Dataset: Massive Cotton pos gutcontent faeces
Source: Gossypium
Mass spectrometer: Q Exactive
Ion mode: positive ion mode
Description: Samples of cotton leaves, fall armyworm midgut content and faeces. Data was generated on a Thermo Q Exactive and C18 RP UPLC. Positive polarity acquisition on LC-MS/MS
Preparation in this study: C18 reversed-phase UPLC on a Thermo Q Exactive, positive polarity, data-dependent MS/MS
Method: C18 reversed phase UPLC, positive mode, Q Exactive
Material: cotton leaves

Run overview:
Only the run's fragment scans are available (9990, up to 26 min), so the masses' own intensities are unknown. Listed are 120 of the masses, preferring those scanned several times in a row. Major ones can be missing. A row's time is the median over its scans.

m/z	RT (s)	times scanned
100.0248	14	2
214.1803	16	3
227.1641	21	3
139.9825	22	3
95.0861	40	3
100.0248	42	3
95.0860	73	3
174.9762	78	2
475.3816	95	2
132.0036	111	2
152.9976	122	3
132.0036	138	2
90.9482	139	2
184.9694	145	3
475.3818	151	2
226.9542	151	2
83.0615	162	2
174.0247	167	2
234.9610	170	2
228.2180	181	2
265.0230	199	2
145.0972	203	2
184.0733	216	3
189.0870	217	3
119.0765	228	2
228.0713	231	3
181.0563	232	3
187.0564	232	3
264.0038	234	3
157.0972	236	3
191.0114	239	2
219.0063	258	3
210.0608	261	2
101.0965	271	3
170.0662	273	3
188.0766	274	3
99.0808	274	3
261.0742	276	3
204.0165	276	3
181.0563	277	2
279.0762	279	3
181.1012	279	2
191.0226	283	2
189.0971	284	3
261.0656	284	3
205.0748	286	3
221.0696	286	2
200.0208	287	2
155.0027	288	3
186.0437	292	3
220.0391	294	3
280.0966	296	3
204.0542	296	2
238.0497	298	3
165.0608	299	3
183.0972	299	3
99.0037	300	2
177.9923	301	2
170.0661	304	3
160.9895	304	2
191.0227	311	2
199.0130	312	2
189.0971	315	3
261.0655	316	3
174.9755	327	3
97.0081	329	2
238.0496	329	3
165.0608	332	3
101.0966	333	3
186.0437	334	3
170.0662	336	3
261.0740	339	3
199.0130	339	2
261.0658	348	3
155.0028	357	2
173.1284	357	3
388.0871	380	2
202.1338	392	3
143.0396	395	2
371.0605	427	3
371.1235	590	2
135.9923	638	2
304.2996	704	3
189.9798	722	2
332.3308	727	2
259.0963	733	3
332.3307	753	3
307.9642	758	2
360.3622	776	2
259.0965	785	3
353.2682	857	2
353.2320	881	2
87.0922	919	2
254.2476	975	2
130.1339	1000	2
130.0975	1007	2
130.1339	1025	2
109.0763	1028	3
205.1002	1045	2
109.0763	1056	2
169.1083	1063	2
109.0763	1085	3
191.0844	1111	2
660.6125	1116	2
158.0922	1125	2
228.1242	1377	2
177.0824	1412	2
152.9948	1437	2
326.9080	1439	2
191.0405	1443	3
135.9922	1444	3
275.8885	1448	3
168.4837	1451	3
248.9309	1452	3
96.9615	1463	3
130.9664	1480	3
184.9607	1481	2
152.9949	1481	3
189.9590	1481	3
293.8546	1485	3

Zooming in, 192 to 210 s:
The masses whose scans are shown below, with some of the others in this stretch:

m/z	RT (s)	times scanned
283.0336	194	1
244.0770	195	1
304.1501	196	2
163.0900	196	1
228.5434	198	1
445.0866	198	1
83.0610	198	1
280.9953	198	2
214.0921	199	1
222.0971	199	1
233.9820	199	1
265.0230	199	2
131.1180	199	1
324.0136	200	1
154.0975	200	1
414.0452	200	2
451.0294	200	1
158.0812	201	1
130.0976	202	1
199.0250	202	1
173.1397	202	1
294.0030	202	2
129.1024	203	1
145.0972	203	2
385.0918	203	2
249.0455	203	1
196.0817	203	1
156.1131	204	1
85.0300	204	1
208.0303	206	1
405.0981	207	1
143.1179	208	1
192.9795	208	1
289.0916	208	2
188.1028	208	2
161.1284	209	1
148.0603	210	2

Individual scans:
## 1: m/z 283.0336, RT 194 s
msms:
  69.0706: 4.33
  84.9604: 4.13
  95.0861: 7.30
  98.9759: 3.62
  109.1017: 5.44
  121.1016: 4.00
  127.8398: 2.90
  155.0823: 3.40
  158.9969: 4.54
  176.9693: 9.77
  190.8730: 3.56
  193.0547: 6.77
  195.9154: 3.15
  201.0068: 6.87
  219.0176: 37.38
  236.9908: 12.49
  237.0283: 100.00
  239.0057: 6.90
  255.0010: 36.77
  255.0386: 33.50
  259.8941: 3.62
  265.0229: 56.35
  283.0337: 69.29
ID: Losses from the precursor: H2O to 265.0229, CO to 255.0386, CH2O2 to 237.0283, CH2O2 + H2O to 219.0176.

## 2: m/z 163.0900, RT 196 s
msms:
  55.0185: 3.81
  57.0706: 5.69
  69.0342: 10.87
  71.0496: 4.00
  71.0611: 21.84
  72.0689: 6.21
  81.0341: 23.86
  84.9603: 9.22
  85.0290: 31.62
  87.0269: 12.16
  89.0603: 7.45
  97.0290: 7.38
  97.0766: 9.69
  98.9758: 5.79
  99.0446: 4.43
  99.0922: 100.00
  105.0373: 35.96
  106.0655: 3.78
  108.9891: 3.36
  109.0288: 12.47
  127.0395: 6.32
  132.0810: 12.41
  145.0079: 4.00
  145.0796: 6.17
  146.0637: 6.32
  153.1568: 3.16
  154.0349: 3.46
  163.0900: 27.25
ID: Ion C6H15N2OS+, likely [M+H]+ of C6H14N2OS; structure open. Estimated probability 0.85.
Annotated peaks:
163.0900 C6H15N2OS+ precursor
146.0637 C6H12NOS+ (loss of NH3)
145.0796 C6H13N2S+ (loss of H2O)
105.0373 C4H9OS+ (loss of C2H6N2)
99.0922 C5H11N2+ (loss of CH4OS)
97.0766 C5H9N2+
87.0269 C4H7S+ (loss of C2H8N2O)
81.0341 C5H5O+
71.0611 C3H7N2+ (loss of C3H8OS)
71.0496 C4H7O+ (loss of C2H8N2S)
69.0342 C4H5O+
57.0706 C4H9+ (loss of C2H6N2OS)

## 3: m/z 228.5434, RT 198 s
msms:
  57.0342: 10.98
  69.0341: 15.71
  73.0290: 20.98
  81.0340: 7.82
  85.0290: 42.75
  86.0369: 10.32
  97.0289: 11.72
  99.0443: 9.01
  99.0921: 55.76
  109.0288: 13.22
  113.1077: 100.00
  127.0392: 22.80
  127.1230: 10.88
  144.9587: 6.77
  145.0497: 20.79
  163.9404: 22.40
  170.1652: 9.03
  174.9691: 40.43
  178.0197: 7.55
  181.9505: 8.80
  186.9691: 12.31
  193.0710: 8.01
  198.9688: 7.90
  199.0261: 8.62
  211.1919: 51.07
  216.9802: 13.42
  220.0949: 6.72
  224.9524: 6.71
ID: No confident match or formula.

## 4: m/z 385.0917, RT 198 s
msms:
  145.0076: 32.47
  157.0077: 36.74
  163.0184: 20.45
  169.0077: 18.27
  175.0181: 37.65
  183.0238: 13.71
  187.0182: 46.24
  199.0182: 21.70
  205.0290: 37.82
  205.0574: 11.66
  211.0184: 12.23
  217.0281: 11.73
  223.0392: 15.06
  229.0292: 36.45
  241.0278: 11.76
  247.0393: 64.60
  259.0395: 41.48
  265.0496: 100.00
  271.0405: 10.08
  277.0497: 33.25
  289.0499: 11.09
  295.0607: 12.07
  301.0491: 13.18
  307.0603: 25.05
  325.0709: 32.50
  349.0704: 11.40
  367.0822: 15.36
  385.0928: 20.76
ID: Losses from the precursor: H2O to 367.0822, C2H4O2 to 325.0709, C6H10O5 to 223.0392, C6H12O6 to 205.0290. Candidate ion formulas, none certain: C12H21N2O10S+, score 0.12.

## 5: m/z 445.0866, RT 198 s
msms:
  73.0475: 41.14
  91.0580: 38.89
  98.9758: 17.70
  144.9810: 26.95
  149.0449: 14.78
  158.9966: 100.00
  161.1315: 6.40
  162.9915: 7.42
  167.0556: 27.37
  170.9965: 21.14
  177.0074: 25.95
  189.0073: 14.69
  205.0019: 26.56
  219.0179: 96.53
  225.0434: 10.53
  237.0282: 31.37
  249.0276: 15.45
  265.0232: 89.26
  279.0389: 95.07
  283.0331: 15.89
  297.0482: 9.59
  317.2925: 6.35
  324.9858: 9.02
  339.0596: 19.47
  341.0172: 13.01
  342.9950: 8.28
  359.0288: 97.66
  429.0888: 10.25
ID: Losses from the precursor: C6H12O6 to 265.0232. Small ions: 149.0449 C5H9O5+. Candidate ion formulas, none certain: C19H22N2NaO5S2+, score 0.12.

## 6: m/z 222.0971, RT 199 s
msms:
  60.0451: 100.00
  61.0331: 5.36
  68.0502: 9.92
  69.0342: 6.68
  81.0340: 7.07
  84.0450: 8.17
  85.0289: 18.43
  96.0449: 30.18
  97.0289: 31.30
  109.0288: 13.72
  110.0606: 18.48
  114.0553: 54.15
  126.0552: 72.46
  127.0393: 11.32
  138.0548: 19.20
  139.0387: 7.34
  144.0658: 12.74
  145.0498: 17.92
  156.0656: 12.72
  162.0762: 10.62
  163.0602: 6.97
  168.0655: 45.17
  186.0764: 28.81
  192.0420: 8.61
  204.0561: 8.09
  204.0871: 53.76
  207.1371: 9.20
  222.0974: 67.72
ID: Composition C8H16NO6+; not identified further. Estimated probability 1.00. Class: Organooxygen compounds.
Annotated peaks:
222.0974 C8H16NO6+ precursor
204.0871 C8H14NO5+ (loss of H2O)
186.0764 C8H12NO4+ (loss of 2 H2O)
168.0655 C8H10NO3+ (loss of 3 H2O)
163.0602 C6H11O5+ (loss of C2H5NO)
162.0762 C6H12NO4+ (loss of C2H4O2)
156.0656 C7H10NO3+
145.0498 C6H9O4+ (loss of C2H7NO2)
144.0658 C6H10NO3+ (loss of C2H6O3)
139.0387 C7H7O3+
138.0548 C7H8NO2+
127.0393 C6H7O3+
126.0552 C6H8NO2+
114.0553 C5H8NO2+ (loss of C3H8O4)
110.0606 C6H8NO+
109.0288 C6H5O2+
97.0289 C5H5O2+
96.0449 C5H6NO+
85.0289 C4H5O2+ (loss of C4H11NO4)
84.0450 C4H6NO+ (loss of C4H10O5)
81.0340 C5H5O+
69.0342 C4H5O+ (loss of C4H11NO5)
68.0502 C4H6N+ (loss of C4H10O6)
60.0451 C2H6NO+ (loss of C6H10O5)

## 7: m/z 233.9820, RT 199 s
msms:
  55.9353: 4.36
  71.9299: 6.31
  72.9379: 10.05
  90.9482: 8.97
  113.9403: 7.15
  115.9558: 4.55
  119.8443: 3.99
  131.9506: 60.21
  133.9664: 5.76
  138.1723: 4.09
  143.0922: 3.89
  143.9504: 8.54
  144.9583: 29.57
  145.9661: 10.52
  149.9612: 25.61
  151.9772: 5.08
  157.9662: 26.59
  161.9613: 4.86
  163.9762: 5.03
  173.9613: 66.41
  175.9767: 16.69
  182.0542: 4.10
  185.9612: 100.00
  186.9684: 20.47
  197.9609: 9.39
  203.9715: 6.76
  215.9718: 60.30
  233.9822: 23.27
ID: Reads as inorganic or metal-containing ion. Estimated probability 0.80.

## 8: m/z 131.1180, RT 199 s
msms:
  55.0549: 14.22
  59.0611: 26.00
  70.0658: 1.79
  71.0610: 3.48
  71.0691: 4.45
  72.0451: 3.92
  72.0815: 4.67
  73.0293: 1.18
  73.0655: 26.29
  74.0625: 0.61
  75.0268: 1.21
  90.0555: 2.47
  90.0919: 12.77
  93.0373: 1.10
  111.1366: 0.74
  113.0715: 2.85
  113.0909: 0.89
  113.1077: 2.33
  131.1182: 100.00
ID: Composition C6H15N2O+; not identified further. Estimated probability 1.00.
Annotated peaks:
131.1182 C6H15N2O+ precursor
113.1077 C6H13N2+ (loss of H2O)
90.0919 C4H12NO+ (loss of C2H3N)
73.0655 C4H9O+ (loss of C2H6N2)
72.0815 C4H10N+ (loss of C2H5NO)
72.0451 C3H6NO+ (loss of C3H9N)
71.0610 C3H7N2+ (loss of C3H8O)
70.0658 C4H8N+ (loss of C2H7NO)
59.0611 C2H7N2+ (loss of C4H8O)
55.0549 C4H7+ (loss of C2H8N2O)

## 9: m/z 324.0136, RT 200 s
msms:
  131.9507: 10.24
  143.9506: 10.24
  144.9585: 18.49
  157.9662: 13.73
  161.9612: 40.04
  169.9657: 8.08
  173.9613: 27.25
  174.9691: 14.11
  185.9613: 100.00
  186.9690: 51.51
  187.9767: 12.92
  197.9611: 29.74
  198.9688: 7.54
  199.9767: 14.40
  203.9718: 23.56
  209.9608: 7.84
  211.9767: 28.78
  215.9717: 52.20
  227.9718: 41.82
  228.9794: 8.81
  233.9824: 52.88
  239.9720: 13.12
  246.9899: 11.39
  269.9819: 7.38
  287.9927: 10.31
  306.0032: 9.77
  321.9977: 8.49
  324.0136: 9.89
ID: Reads as inorganic or metal-containing ion. Estimated probability 0.80.

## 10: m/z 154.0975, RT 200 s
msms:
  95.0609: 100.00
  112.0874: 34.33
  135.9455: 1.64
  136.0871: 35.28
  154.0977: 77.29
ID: Likely N-Acetylhistamine, CC(=O)NCCc1c[nH]cn1 (C7H11N3O, [M+H]+). Estimated probability 0.88.
Annotated peaks:
154.0977 C7H12N3O+ precursor
136.0871 C7H10N3+ (loss of H2O)
112.0874 C5H10N3+ (loss of C2H2O)
95.0609 C5H7N2+ (loss of C2H5NO)
Possible structures for C7H11N3O [M+H]+ (probability):
N-Acetylhistamine, CC(=O)NCCc1c[nH]cn1: 88%
not listed: 12%

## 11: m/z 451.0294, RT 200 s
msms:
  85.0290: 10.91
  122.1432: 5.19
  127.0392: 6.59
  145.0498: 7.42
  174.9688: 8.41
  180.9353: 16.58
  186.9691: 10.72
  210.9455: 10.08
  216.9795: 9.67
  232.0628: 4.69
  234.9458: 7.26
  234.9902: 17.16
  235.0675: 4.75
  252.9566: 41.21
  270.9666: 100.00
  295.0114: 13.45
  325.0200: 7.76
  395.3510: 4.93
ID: Reads as inorganic or metal-containing ion. Estimated probability 0.80.

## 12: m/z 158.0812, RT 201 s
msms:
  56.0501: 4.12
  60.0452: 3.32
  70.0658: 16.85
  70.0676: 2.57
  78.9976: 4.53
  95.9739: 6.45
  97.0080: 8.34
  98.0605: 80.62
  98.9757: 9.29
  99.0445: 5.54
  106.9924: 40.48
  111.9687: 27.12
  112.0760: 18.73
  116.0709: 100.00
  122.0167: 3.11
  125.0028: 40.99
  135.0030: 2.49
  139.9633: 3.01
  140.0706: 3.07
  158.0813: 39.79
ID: Composition C7H12NO3+; not identified further. Estimated probability 0.98.
Annotated peaks:
158.0813 C7H12NO3+ precursor
116.0709 C5H10NO2+ (loss of C2H2O)
112.0760 C6H10NO+ (loss of CH2O2)
99.0445 C5H7O2+ (loss of C2H5NO)
98.0605 C5H8NO+ (loss of C2H4O2)
70.0658 C4H8N+ (loss of C3H4O3)
56.0501 C3H6N+ (loss of C4H6O3)

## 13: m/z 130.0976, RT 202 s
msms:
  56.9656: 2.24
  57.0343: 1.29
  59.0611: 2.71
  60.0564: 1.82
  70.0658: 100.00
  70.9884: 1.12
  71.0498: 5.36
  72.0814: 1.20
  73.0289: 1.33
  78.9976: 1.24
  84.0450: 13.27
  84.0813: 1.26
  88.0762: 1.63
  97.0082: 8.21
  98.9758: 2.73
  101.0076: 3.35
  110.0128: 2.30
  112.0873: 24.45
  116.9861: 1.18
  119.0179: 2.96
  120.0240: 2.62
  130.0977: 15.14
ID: Composition C5H12N3O+; not identified further. Estimated probability 0.97.
Annotated peaks:
130.0977 C5H12N3O+ precursor
112.0873 C5H10N3+ (loss of H2O)
84.0450 C4H6NO+ (loss of CH6N2)
71.0498 C4H7O+ (loss of CH5N3)
70.0658 C4H8N+ (loss of CH4N2O)

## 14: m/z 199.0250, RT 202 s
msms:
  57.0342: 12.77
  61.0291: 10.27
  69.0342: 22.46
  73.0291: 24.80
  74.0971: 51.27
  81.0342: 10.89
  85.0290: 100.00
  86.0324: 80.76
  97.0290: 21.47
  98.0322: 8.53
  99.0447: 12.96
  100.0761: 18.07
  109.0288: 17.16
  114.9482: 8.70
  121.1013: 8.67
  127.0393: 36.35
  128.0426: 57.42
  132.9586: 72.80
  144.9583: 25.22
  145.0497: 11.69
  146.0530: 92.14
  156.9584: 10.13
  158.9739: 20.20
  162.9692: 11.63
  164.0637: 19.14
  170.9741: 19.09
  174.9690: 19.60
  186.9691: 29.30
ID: Small ions: 127.0393 C6H7O3+, 109.0288 C6H5O2+, 97.0290 C5H5O2+, 85.0290 C4H5O2+, 81.0342 C5H5O+, 73.0291 C3H5O2+, 69.0342 C4H5O+, 61.0291 C2H5O2+, 57.0342 C3H5O+.

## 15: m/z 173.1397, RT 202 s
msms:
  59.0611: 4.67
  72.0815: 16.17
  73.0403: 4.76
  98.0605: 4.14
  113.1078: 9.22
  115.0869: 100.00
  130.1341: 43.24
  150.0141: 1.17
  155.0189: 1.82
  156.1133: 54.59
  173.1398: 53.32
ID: Ion C7H17N4O+, likely [M+H]+ of C7H16N4O; structure open. Estimated probability 0.95.
Annotated peaks:
173.1398 C7H17N4O+ precursor
156.1133 C7H14N3O+ (loss of NH3)
130.1341 C6H16N3+ (loss of HNCO)
115.0869 C5H11N2O+ (loss of C2H6N2)
113.1078 C6H13N2+ (loss of CH4N2O)
98.0605 C5H8NO+ (loss of C2H9N3)
73.0403 C2H5N2O+ (loss of C5H12N2)
72.0815 C4H10N+ (loss of C3H7N3O)
59.0611 C2H7N2+ (loss of C5H10N2O)

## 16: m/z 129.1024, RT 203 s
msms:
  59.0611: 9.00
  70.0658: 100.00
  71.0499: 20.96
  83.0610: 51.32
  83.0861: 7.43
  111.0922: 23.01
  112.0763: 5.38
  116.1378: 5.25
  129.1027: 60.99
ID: Ion C6H13N2O+, likely [M+H]+ of C6H12N2O; structure open. Estimated probability 0.74.
Annotated peaks:
129.1027 C6H13N2O+ precursor
112.0763 C6H10NO+ (loss of NH3)
111.0922 C6H11N2+ (loss of H2O)
83.0610 C4H7N2+ (loss of C2H6O)
71.0499 C4H7O+ (loss of C2H6N2)
70.0658 C4H8N+ (loss of C2H5NO)
59.0611 C2H7N2+ (loss of C4H6O)

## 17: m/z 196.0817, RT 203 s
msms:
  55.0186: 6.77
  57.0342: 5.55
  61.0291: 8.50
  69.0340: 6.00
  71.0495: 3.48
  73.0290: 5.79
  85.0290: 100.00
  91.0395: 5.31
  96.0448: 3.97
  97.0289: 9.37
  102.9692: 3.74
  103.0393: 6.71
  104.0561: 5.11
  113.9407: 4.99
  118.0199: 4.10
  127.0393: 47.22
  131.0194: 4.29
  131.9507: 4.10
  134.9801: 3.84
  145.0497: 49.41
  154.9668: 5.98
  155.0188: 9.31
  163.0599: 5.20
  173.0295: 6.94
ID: Composition C6H14NO6+; not identified further. Estimated probability 1.00.
Annotated peaks:
103.0393 C4H7O3+ (loss of C2H7NO3)
97.0289 C5H5O2+
91.0395 C3H7O3+ (loss of C3H7NO3)
85.0290 C4H5O2+
73.0290 C3H5O2+ (loss of C3H9NO4)
69.0340 C4H5O+
61.0291 C2H5O2+ (loss of C4H9NO4)
57.0342 C3H5O+ (loss of C3H9NO5)
55.0186 C3H3O+

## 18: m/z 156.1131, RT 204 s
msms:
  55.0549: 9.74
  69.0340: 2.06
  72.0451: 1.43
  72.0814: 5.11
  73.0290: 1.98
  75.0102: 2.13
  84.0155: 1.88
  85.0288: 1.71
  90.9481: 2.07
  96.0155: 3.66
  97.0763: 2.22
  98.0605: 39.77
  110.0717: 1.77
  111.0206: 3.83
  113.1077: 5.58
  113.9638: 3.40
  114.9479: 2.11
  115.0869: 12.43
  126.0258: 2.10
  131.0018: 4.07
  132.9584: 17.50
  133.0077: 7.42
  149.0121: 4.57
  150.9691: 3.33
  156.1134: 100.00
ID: Comes out with scan 15, and the two masses fit one molecule, C7H16N4O, as [M+H]+ there and [M+H-NH3]+ here. So this ion is probably C7H14N3O+.
Annotated peaks:
156.1134 C7H14N3O+ precursor
115.0869 C5H11N2O+ (loss of C2H3N)
113.1077 C6H13N2+ (loss of HNCO)
110.0717 C5H8N3+ (loss of C2H6O)
98.0605 C5H8NO+ (loss of C2H6N2)
97.0763 C5H9N2+ (loss of C2H5NO)
72.0814 C4H10N+ (loss of C3H4N2O)
69.0340 C4H5O+ (loss of C3H9N3)
55.0549 C4H7+ (loss of C3H7N3O)

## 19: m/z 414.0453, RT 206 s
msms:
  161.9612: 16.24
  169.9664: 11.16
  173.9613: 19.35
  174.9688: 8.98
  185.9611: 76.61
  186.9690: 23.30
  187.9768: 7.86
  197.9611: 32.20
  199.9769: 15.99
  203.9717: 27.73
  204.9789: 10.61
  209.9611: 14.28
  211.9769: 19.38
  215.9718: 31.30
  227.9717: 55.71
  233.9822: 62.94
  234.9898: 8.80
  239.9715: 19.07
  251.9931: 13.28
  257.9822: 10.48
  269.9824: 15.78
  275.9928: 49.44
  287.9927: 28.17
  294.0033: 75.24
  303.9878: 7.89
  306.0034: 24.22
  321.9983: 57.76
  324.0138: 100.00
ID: Reads as inorganic or metal-containing ion. Estimated probability 0.80.

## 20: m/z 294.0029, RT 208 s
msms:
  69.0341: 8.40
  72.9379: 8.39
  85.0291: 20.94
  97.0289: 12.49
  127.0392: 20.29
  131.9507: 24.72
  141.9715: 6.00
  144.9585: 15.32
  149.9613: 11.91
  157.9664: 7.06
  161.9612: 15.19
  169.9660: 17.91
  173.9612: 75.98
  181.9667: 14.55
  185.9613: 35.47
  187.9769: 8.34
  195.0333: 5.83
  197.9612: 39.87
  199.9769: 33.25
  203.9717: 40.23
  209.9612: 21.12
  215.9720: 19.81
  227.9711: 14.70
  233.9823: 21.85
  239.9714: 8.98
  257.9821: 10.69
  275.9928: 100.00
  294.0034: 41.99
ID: Reads as inorganic or metal-containing ion. Estimated probability 0.80.

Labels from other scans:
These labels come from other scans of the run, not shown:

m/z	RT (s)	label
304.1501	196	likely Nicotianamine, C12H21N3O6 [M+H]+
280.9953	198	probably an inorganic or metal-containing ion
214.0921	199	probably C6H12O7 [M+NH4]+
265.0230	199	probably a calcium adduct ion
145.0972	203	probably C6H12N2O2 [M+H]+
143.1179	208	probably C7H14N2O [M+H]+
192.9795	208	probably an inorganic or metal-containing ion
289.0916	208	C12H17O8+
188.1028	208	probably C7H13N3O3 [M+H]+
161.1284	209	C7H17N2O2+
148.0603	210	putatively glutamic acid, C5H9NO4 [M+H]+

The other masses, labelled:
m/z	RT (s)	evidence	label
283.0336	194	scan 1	unknown
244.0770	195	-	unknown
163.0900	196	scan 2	probably C6H14N2OS [M+H]+
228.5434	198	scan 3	unknown
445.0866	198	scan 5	unknown
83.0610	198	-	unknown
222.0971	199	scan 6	C8H16NO6+
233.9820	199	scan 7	probably an inorganic or metal-containing ion
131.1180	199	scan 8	C6H15N2O+
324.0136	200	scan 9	probably an inorganic or metal-containing ion
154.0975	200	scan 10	likely N-Acetylhistamine, C7H11N3O [M+H]+
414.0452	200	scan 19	probably an inorganic or metal-containing ion
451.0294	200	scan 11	probably an inorganic or metal-containing ion
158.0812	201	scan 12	C7H12NO3+
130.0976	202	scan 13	C5H12N3O+
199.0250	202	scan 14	unknown
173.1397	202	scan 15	probably C7H16N4O [M+H]+
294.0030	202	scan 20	probably an inorganic or metal-containing ion
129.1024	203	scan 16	probably C6H12N2O [M+H]+
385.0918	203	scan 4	unknown
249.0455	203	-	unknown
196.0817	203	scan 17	C6H14NO6+
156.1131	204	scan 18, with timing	probably [M+H-NH3]+ of the molecule that gives 173.1397 (C7H16N4O)
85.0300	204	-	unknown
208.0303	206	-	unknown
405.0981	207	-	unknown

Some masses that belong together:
- At 202 s, 2 masses probably come from one molecule, C7H16N4O: 173.1397 [M+H]+ and 156.1131 [M+H-NH3]+.